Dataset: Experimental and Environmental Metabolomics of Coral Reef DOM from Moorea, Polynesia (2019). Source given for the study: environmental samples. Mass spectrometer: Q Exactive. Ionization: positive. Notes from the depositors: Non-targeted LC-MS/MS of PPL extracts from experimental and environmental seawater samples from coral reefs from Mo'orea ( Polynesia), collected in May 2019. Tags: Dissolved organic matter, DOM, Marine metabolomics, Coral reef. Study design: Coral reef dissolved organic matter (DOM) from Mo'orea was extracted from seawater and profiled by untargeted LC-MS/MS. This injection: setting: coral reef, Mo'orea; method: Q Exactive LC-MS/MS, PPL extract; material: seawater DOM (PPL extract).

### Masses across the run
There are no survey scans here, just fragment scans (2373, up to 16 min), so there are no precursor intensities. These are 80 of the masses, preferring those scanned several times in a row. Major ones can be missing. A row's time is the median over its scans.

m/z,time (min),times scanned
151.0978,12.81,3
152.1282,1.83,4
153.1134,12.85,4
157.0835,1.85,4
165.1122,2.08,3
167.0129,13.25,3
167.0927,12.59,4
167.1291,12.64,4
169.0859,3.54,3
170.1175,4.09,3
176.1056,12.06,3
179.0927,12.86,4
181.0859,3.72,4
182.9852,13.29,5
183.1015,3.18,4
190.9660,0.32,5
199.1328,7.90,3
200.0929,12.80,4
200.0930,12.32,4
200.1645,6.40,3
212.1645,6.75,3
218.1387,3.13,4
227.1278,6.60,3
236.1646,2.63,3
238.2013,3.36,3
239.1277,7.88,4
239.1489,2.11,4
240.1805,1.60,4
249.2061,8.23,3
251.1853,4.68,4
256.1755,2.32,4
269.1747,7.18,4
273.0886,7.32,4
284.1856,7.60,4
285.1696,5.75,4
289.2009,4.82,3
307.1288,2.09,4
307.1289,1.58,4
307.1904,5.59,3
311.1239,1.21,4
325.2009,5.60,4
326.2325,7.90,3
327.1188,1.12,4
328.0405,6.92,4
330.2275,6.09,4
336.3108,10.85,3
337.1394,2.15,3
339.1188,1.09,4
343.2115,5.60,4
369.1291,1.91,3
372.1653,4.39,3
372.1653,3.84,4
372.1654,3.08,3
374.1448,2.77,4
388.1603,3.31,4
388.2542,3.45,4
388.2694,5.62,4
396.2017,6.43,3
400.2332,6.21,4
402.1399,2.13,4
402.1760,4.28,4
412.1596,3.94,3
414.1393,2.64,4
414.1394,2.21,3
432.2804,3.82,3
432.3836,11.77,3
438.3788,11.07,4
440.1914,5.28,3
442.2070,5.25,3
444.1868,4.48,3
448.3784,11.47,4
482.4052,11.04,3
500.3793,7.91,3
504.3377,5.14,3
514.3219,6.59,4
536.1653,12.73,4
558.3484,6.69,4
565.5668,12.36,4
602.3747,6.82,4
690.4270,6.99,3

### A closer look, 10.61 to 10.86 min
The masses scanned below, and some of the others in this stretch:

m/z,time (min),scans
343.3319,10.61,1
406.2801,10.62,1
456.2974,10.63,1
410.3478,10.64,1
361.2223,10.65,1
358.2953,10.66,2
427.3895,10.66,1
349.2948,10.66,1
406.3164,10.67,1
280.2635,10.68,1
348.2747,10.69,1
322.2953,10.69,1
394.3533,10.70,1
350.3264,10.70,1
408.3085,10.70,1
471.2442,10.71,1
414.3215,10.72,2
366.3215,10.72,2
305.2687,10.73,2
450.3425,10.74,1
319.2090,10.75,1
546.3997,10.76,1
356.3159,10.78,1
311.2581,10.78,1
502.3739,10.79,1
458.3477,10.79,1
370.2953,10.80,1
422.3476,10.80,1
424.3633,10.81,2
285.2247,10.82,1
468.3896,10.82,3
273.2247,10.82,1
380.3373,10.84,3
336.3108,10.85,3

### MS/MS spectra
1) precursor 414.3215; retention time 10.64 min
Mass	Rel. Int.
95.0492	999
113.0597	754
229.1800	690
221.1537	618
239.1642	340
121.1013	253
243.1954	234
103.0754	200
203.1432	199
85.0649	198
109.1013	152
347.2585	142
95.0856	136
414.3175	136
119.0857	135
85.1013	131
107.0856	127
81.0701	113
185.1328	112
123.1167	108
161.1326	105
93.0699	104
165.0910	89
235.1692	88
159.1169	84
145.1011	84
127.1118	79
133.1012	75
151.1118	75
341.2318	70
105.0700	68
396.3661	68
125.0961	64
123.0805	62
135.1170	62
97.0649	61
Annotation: Ion formula probably C23H44NO5+.
Peak formulas, by exact mass: 81.0701 = C6H9+ | 85.0649 = C5H9O+ | 85.1013 = C6H13+ | 93.0699 = C7H9+ | 95.0492 = C6H7O+ | 95.0856 = C7H11+ | 97.0649 = C6H9O+ | 103.0754 = C5H11O2+ | 105.0700 = C8H9+ | 107.0856 = C8H11+ | 109.1013 = C8H13+ | 113.0597 = C6H9O2+ | 119.0857 = C9H11+ | 121.1013 = C9H13+ | 123.0805 = C8H11O+ | 123.1167 = C9H15+ | 125.0961 = C8H13O+ | 127.1118 = C8H15O+ | 133.1012 = C10H13+ | 135.1170 = C10H15+ | 145.1011 = C11H13+ | 151.1118 = C10H15O+ | 159.1169 = C12H15+ | 161.1326 = C12H17+ | 165.0910 = C10H13O2+ | 185.1328 = C14H17+ | 203.1432 = C14H19O+ | 221.1537 = C14H21O2+ | 229.1800 = C13H25O3+ | 239.1642 = C14H23O3+ | 243.1954 = C14H27O3+ | 341.2318 = C19H33O5+ (C4H11N lost) | 347.2585 = C22H35O3+ | 414.3175 = precursor

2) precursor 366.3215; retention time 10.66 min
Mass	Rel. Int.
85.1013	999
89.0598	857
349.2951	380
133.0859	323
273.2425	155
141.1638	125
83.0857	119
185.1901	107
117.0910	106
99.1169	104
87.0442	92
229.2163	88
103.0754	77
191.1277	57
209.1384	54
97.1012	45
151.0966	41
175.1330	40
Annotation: Ion C19H44NO5+, likely [M+NH4]+ of C19H40O5; structure open. Class: Organooxygen compounds.
Peak formulas, by exact mass: 83.0857 = C6H11+ | 85.1013 = C6H13+ | 87.0442 = C4H7O2+ | 97.1012 = C7H13+ | 99.1169 = C7H15+ | 103.0754 = C5H11O2+ | 117.0910 = C6H13O2+ | 141.1638 = C10H21+ | 151.0966 = C6H15O4+ | 175.1330 = C9H19O3+ | 185.1901 = C12H25O+ | 191.1277 = C9H19O4+ | 209.1384 = C9H21O5+ | 273.2425 = C16H33O3+ | 349.2951 = C19H41O5+ (NH3 lost)

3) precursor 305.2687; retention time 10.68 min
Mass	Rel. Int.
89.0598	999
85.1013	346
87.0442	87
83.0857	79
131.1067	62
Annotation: Composition C17H37O4+; not identified further. Class: Organooxygen compounds.
Peak formulas, by exact mass: 83.0857 = C6H11+ | 85.1013 = C6H13+ | 87.0442 = C4H7O2+ | 131.1067 = C7H15O2+

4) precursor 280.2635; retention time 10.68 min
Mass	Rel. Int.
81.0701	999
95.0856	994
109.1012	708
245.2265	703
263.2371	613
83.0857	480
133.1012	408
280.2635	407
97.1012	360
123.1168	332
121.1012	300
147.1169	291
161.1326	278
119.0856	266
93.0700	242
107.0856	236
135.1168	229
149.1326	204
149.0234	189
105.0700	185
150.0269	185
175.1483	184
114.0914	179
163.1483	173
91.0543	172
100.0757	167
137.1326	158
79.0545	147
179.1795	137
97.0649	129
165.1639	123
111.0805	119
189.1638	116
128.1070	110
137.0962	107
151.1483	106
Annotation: Composition C18H34NO+; not identified further.
Peak formulas, by exact mass: 79.0545 = C6H7+ | 81.0701 = C6H9+ | 83.0857 = C6H11+ | 91.0543 = C7H7+ | 93.0700 = C7H9+ | 95.0856 = C7H11+ | 97.0649 = C6H9O+ | 97.1012 = C7H13+ | 100.0757 = C5H10NO+ | 105.0700 = C8H9+ | 107.0856 = C8H11+ | 109.1012 = C8H13+ | 111.0805 = C7H11O+ | 114.0914 = C6H12NO+ | 119.0856 = C9H11+ | 121.1012 = C9H13+ | 123.1168 = C9H15+ | 128.1070 = C7H14NO+ | 133.1012 = C10H13+ | 135.1168 = C10H15+ | 137.0962 = C9H13O+ | 137.1326 = C10H17+ | 147.1169 = C11H15+ | 149.1326 = C11H17+ | 151.1483 = C11H19+ | 163.1483 = C12H19+ | 165.1639 = C12H21+ | 179.1795 = C13H23+ | 245.2265 = C18H29+ (H2O + NH3 lost) | 263.2371 = C18H31O+ (NH3 lost) | 280.2635 = precursor

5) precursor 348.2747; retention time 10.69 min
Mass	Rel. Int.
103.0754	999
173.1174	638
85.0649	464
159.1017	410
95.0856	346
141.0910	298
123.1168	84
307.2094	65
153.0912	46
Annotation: Ion C18H38NO5+, likely [M+NH4]+ of C18H34O5; structure open.
Peak formulas, by exact mass: 85.0649 = C5H9O+ | 95.0856 = C7H11+ | 103.0754 = C5H11O2+ | 123.1168 = C9H15+ | 141.0910 = C8H13O2+ | 153.0912 = C9H13O2+ | 159.1017 = C8H15O3+ | 173.1174 = C9H17O3+

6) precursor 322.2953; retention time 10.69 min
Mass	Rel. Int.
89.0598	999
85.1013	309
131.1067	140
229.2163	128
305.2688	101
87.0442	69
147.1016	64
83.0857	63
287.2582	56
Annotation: Ion C17H40NO4+, likely [M+NH4]+ of C17H36O4; structure open.
Chance of each structure for C17H36O4 [M+NH4]+: CCCCCCCCCCOCCOCCOCC(C)O (in silico) 0.16 | something else 0.84
Peak formulas, by exact mass: 83.0857 = C6H11+ | 85.1013 = C6H13+ | 87.0442 = C4H7O2+ | 131.1067 = C7H15O2+ | 147.1016 = C7H15O3+ | 229.2163 = C14H29O2+ | 287.2582 = C17H35O3+ (H2O + NH3 lost) | 305.2688 = C17H37O4+ (NH3 lost)

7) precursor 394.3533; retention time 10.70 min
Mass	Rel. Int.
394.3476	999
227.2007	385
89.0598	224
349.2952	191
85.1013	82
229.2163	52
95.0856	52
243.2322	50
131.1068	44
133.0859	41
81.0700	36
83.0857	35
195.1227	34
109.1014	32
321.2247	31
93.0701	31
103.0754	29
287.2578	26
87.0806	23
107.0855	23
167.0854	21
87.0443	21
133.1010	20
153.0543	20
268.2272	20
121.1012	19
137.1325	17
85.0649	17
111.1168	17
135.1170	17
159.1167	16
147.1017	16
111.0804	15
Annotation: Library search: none. No confident formula. Neutral losses: C2H7N to 349.2952. Fragments with one fitting formula: 153.0543 C8H9O3+, 133.1010 C10H13+, 133.0859 C6H13O3+, 131.1068 C7H15O2+, 109.1014 C8H13+, 107.0855 C8H11+, 103.0754 C5H11O2+, 95.0856 C7H11+, 93.0701 C7H9+, 89.0598 C4H9O2+, 87.0806 C5H11O+, 87.0443 C4H7O2+, 85.1013 C6H13+, 83.0857 C6H11+, 81.0700 C6H9+.

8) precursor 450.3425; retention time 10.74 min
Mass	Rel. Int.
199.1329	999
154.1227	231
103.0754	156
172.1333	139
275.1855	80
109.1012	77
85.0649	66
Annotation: Ion formula probably C23H48NO7+.
Peak formulas, by exact mass: 85.0649 = C5H9O+ | 103.0754 = C5H11O2+ | 109.1012 = C8H13+ | 154.1227 = C9H16NO+ | 172.1333 = C9H18NO2+ | 199.1329 = C11H19O3+ | 275.1855 = C14H27O5+

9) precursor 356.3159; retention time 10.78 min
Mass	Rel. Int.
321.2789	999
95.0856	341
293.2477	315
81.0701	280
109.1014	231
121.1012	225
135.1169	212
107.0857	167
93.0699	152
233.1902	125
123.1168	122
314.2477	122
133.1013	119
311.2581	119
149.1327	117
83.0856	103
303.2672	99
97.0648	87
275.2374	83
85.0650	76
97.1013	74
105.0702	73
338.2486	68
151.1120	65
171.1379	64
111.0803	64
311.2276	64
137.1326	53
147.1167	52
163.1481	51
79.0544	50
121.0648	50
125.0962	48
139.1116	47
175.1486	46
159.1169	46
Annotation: Ion C21H42NO3+, likely [M+NH4]+ of C21H38O3; structure open.
Peak formulas, by exact mass: 79.0544 = C6H7+ | 81.0701 = C6H9+ | 83.0856 = C6H11+ | 85.0650 = C5H9O+ | 93.0699 = C7H9+ | 95.0856 = C7H11+ | 97.0648 = C6H9O+ | 97.1013 = C7H13+ | 105.0702 = C8H9+ | 107.0857 = C8H11+ | 109.1014 = C8H13+ | 111.0803 = C7H11O+ | 121.0648 = C8H9O+ | 121.1012 = C9H13+ | 123.1168 = C9H15+ | 125.0962 = C8H13O+ | 133.1013 = C10H13+ | 135.1169 = C10H15+ | 137.1326 = C10H17+ | 139.1116 = C9H15O+ | 147.1167 = C11H15+ | 149.1327 = C11H17+ | 151.1120 = C10H15O+ | 159.1169 = C12H15+ | 163.1481 = C12H19+ | 171.1379 = C10H19O2+ | 175.1486 = C13H19+ | 275.2374 = C19H31O+ | 293.2477 = C19H33O2+ | 311.2581 = C19H35O3+ (C2H7N lost) | 321.2789 = C21H37O2+ (H2O + NH3 lost)

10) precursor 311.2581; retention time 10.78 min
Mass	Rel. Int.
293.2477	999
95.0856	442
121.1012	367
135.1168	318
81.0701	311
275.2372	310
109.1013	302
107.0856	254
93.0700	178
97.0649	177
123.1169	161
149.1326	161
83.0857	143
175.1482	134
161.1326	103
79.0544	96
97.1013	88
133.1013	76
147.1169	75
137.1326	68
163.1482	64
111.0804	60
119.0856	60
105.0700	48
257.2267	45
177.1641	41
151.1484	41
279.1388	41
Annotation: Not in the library, but it fragments like FA 20:2 offset by +1.9793 = +O -CH2. So [M+H]+ of C19H34O3. Treat the relationship as a lead only.
Peak formulas, by exact mass: 79.0544 = C6H7+ | 81.0701 = C6H9+ | 83.0857 = C6H11+ | 93.0700 = C7H9+ | 95.0856 = C7H11+ | 97.0649 = C6H9O+ | 97.1013 = C7H13+ | 105.0700 = C8H9+ | 107.0856 = C8H11+ | 109.1013 = C8H13+ | 111.0804 = C7H11O+ | 119.0856 = C9H11+ | 121.1012 = C9H13+ | 123.1169 = C9H15+ | 133.1013 = C10H13+ | 135.1168 = C10H15+ | 137.1326 = C10H17+ | 147.1169 = C11H15+ | 149.1326 = C11H17+ | 151.1484 = C11H19+ | 161.1326 = C12H17+ | 163.1482 = C12H19+ | 177.1641 = C13H21+ | 275.2372 = C19H31O+ (2 H2O lost) | 293.2477 = C19H33O2+ (H2O lost)

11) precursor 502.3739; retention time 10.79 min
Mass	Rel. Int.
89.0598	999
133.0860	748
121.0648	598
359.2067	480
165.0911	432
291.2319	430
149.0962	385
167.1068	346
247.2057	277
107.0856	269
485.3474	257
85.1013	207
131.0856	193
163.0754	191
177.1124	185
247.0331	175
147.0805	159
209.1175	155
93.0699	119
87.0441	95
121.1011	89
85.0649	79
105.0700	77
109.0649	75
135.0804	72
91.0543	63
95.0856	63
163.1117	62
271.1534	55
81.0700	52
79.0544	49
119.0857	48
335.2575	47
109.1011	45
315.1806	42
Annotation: Composition C27H52NO7+; not identified further.
Peak formulas, by exact mass: 79.0544 = C6H7+ | 81.0700 = C6H9+ | 85.0649 = C5H9O+ | 85.1013 = C6H13+ | 87.0441 = C4H7O2+ | 91.0543 = C7H7+ | 93.0699 = C7H9+ | 95.0856 = C7H11+ | 105.0700 = C8H9+ | 107.0856 = C8H11+ | 109.0649 = C7H9O+ | 109.1011 = C8H13+ | 119.0857 = C9H11+ | 121.0648 = C8H9O+ | 121.1011 = C9H13+ | 131.0856 = C10H11+ | 135.0804 = C9H11O+ | 147.0805 = C10H11O+ | 149.0962 = C10H13O+ | 163.0754 = C10H11O2+ | 163.1117 = C11H15O+ | 165.0911 = C10H13O2+ | 167.1068 = C10H15O2+ | 209.1175 = C12H17O3+ | 247.2057 = C17H27O+ | 271.1534 = C14H23O5+ | 315.1806 = C16H27O6+ | 359.2067 = C18H31O7+ | 485.3474 = C27H49O7+ (NH3 lost)

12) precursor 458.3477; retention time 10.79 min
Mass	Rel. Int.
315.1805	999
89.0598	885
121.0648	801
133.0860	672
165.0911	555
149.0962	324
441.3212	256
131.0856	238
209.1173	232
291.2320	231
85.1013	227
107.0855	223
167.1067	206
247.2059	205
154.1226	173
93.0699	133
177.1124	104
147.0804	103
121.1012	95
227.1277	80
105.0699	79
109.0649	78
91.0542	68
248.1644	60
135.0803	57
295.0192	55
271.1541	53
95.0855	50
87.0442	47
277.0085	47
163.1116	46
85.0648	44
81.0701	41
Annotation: Composition C25H48NO6+; not identified further.
Peak formulas, by exact mass: 81.0701 = C6H9+ | 85.0648 = C5H9O+ | 85.1013 = C6H13+ | 87.0442 = C4H7O2+ | 91.0542 = C7H7+ | 93.0699 = C7H9+ | 95.0855 = C7H11+ | 105.0699 = C8H9+ | 107.0855 = C8H11+ | 109.0649 = C7H9O+ | 121.0648 = C8H9O+ | 121.1012 = C9H13+ | 131.0856 = C10H11+ | 135.0803 = C9H11O+ | 147.0804 = C10H11O+ | 149.0962 = C10H13O+ | 154.1226 = C9H16NO+ | 163.1116 = C11H15O+ | 165.0911 = C10H13O2+ | 167.1067 = C10H15O2+ | 209.1173 = C12H17O3+ | 227.1277 = C12H19O4+ | 247.2059 = C17H27O+ | 248.1644 = C15H22NO2+ | 271.1541 = C14H23O5+ | 315.1805 = C16H27O6+ | 441.3212 = C25H45O6+ (NH3 lost)

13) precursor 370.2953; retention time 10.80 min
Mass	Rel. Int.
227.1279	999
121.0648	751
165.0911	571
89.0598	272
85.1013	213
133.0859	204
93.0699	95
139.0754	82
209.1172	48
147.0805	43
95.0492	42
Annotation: Ion C21H40NO4+, likely [M+NH4]+ of C21H36O4; structure open.
Chance of each structure for C21H36O4 [M+NH4]+: CCCCCCC(C)(C)c1ccc(OCCOCCOCCO)cc1 0.29 | something else 0.71
Peak formulas, by exact mass: 85.1013 = C6H13+ | 93.0699 = C7H9+ | 95.0492 = C6H7O+ | 121.0648 = C8H9O+ | 139.0754 = C8H11O2+ | 147.0805 = C10H11O+ | 165.0911 = C10H13O2+ | 227.1279 = C12H19O4+

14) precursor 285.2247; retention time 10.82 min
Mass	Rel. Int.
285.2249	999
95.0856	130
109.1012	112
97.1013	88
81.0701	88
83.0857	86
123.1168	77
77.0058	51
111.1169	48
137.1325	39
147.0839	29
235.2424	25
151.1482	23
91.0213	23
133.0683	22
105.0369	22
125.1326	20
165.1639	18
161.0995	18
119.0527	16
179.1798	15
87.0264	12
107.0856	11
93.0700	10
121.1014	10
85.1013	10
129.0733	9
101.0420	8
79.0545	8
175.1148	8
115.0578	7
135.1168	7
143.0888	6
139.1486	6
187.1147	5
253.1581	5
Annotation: Ion C17H33OS+, likely [M+H]+ of C17H32OS; structure open.
Peak formulas, by exact mass: 77.0058 = C2H5OS+ | 79.0545 = C6H7+ | 81.0701 = C6H9+ | 83.0857 = C6H11+ | 85.1013 = C6H13+ | 87.0264 = C4H7S+ | 91.0213 = C3H7OS+ | 93.0700 = C7H9+ | 95.0856 = C7H11+ | 97.1013 = C7H13+ | 101.0420 = C5H9S+ | 105.0369 = C4H9OS+ | 107.0856 = C8H11+ | 109.1012 = C8H13+ | 111.1169 = C8H15+ | 115.0578 = C6H11S+ | 119.0527 = C5H11OS+ | 121.1014 = C9H13+ | 123.1168 = C9H15+ | 125.1326 = C9H17+ | 129.0733 = C7H13S+ | 133.0683 = C6H13OS+ | 135.1168 = C10H15+ | 137.1325 = C10H17+ | 139.1486 = C10H19+ | 143.0888 = C8H15S+ | 147.0839 = C7H15OS+ | 151.1482 = C11H19+ | 161.0995 = C8H17OS+ | 165.1639 = C12H21+ | 175.1148 = C9H19OS+ | 179.1798 = C13H23+ | 187.1147 = C10H19OS+ (C7H14 lost) | 235.2424 = C17H31+ (H2OS lost) | 285.2249 = precursor

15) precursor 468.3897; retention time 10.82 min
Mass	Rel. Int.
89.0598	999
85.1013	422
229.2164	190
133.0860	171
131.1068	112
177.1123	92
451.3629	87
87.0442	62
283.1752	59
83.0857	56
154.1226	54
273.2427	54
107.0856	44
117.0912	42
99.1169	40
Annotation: Ion C24H54NO7+, likely [M+NH4]+ of C24H50O7; structure open. Class: Organooxygen compounds.
Peak formulas, by exact mass: 83.0857 = C6H11+ | 85.1013 = C6H13+ | 87.0442 = C4H7O2+ | 99.1169 = C7H15+ | 107.0856 = C8H11+ | 117.0912 = C6H13O2+ | 131.1068 = C7H15O2+ | 154.1226 = C9H16NO+ | 229.2164 = C14H29O2+ | 283.1752 = C12H27O7+ | 451.3629 = C24H51O7+ (NH3 lost)

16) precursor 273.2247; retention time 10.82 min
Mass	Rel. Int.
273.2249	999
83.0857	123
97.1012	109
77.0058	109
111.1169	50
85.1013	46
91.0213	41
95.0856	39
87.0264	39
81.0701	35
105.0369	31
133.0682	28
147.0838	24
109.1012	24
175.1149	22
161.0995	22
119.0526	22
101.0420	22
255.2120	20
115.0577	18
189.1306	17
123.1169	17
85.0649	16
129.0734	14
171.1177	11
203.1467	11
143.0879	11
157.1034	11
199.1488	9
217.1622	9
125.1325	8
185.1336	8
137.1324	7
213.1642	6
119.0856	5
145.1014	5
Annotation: Ion C16H33OS+, likely [M+H]+ of C16H32OS; structure open.
Peak formulas, by exact mass: 77.0058 = C2H5OS+ | 81.0701 = C6H9+ | 83.0857 = C6H11+ | 85.0649 = C5H9O+ | 85.1013 = C6H13+ | 87.0264 = C4H7S+ | 91.0213 = C3H7OS+ | 95.0856 = C7H11+ | 97.1012 = C7H13+ | 101.0420 = C5H9S+ | 105.0369 = C4H9OS+ | 109.1012 = C8H13+ | 111.1169 = C8H15+ | 115.0577 = C6H11S+ | 119.0526 = C5H11OS+ | 123.1169 = C9H15+ | 125.1325 = C9H17+ | 129.0734 = C7H13S+ | 133.0682 = C6H13OS+ | 137.1324 = C10H17+ | 147.0838 = C7H15OS+ | 161.0995 = C8H17OS+ | 175.1149 = C9H19OS+ (C7H14 lost) | 189.1306 = C10H21OS+ (C6H12 lost) | 203.1467 = C11H23OS+ (C5H10 lost) | 217.1622 = C12H25OS+ (C4H8 lost) | 273.2249 = precursor

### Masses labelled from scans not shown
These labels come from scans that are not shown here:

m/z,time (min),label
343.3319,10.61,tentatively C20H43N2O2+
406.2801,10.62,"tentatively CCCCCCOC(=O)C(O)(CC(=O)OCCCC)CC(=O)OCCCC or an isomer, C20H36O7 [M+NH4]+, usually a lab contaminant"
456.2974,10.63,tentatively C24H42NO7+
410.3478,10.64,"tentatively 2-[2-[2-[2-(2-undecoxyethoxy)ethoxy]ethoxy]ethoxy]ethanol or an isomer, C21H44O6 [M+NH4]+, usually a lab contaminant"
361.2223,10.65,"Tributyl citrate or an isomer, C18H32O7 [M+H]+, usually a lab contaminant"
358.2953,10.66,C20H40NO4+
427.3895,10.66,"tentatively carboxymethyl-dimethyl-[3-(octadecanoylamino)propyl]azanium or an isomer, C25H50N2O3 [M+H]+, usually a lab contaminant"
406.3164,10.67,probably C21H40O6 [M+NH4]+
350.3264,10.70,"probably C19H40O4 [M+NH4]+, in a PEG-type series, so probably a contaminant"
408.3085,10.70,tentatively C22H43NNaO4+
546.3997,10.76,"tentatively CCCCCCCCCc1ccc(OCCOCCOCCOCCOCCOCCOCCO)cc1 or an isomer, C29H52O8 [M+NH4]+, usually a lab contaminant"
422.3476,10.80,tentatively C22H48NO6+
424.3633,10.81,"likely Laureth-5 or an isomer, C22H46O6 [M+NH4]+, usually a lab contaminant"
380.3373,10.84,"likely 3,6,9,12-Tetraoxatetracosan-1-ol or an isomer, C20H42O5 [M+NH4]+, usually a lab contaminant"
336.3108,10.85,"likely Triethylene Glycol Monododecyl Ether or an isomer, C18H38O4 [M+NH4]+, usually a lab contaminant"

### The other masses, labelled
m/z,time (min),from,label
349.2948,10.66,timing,"probably [M+H]+ of the molecule that gives 366.3215 (C19H40O5), in a PEG-type series, so probably a contaminant"
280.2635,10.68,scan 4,C18H34NO+
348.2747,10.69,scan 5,probably C18H34O5 [M+NH4]+
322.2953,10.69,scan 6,"probably C17H36O4 [M+NH4]+, in a PEG-type series, so probably a contaminant"
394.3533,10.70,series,"likely an ethoxylated polymer, in a series 44.026 Da apart in neutral mass"
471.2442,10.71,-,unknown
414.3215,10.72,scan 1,"tentatively C23H44NO5+, in a PEG-type series, so probably a contaminant"
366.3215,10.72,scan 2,"probably C19H40O5 [M+NH4]+, in a PEG-type series, so probably a contaminant"
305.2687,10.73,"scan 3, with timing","probably [M+H]+ of the molecule that gives 322.2953 (C17H36O4), in a PEG-type series, so probably a contaminant"
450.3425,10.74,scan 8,tentatively C23H48NO7+
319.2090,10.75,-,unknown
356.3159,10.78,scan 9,probably C21H38O3 [M+NH4]+
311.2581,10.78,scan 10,probably C19H34O3 [M+H]+
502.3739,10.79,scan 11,"C27H52NO7+, in a PEG-type series, so probably a contaminant"
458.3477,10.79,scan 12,"C25H48NO6+, in a PEG-type series, so probably a contaminant"
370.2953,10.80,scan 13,"probably C21H36O4 [M+NH4]+, in a PEG-type series, so probably a contaminant"
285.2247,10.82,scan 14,probably C17H32OS [M+H]+
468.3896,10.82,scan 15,"probably C24H50O7 [M+NH4]+, in a PEG-type series, so probably a contaminant"
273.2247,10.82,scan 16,probably C16H32OS [M+H]+

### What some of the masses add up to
- At 10.69 min, 2 masses probably come from one molecule, C17H36O4, in a PEG-type series, so probably a contaminant: 322.2953 [M+NH4]+ and 305.2687 [M+H]+.
- At 10.72 min, 2 masses probably come from one molecule, C19H40O5, in a PEG-type series, so probably a contaminant: 366.3215 [M+NH4]+ and 349.2948 [M+H]+.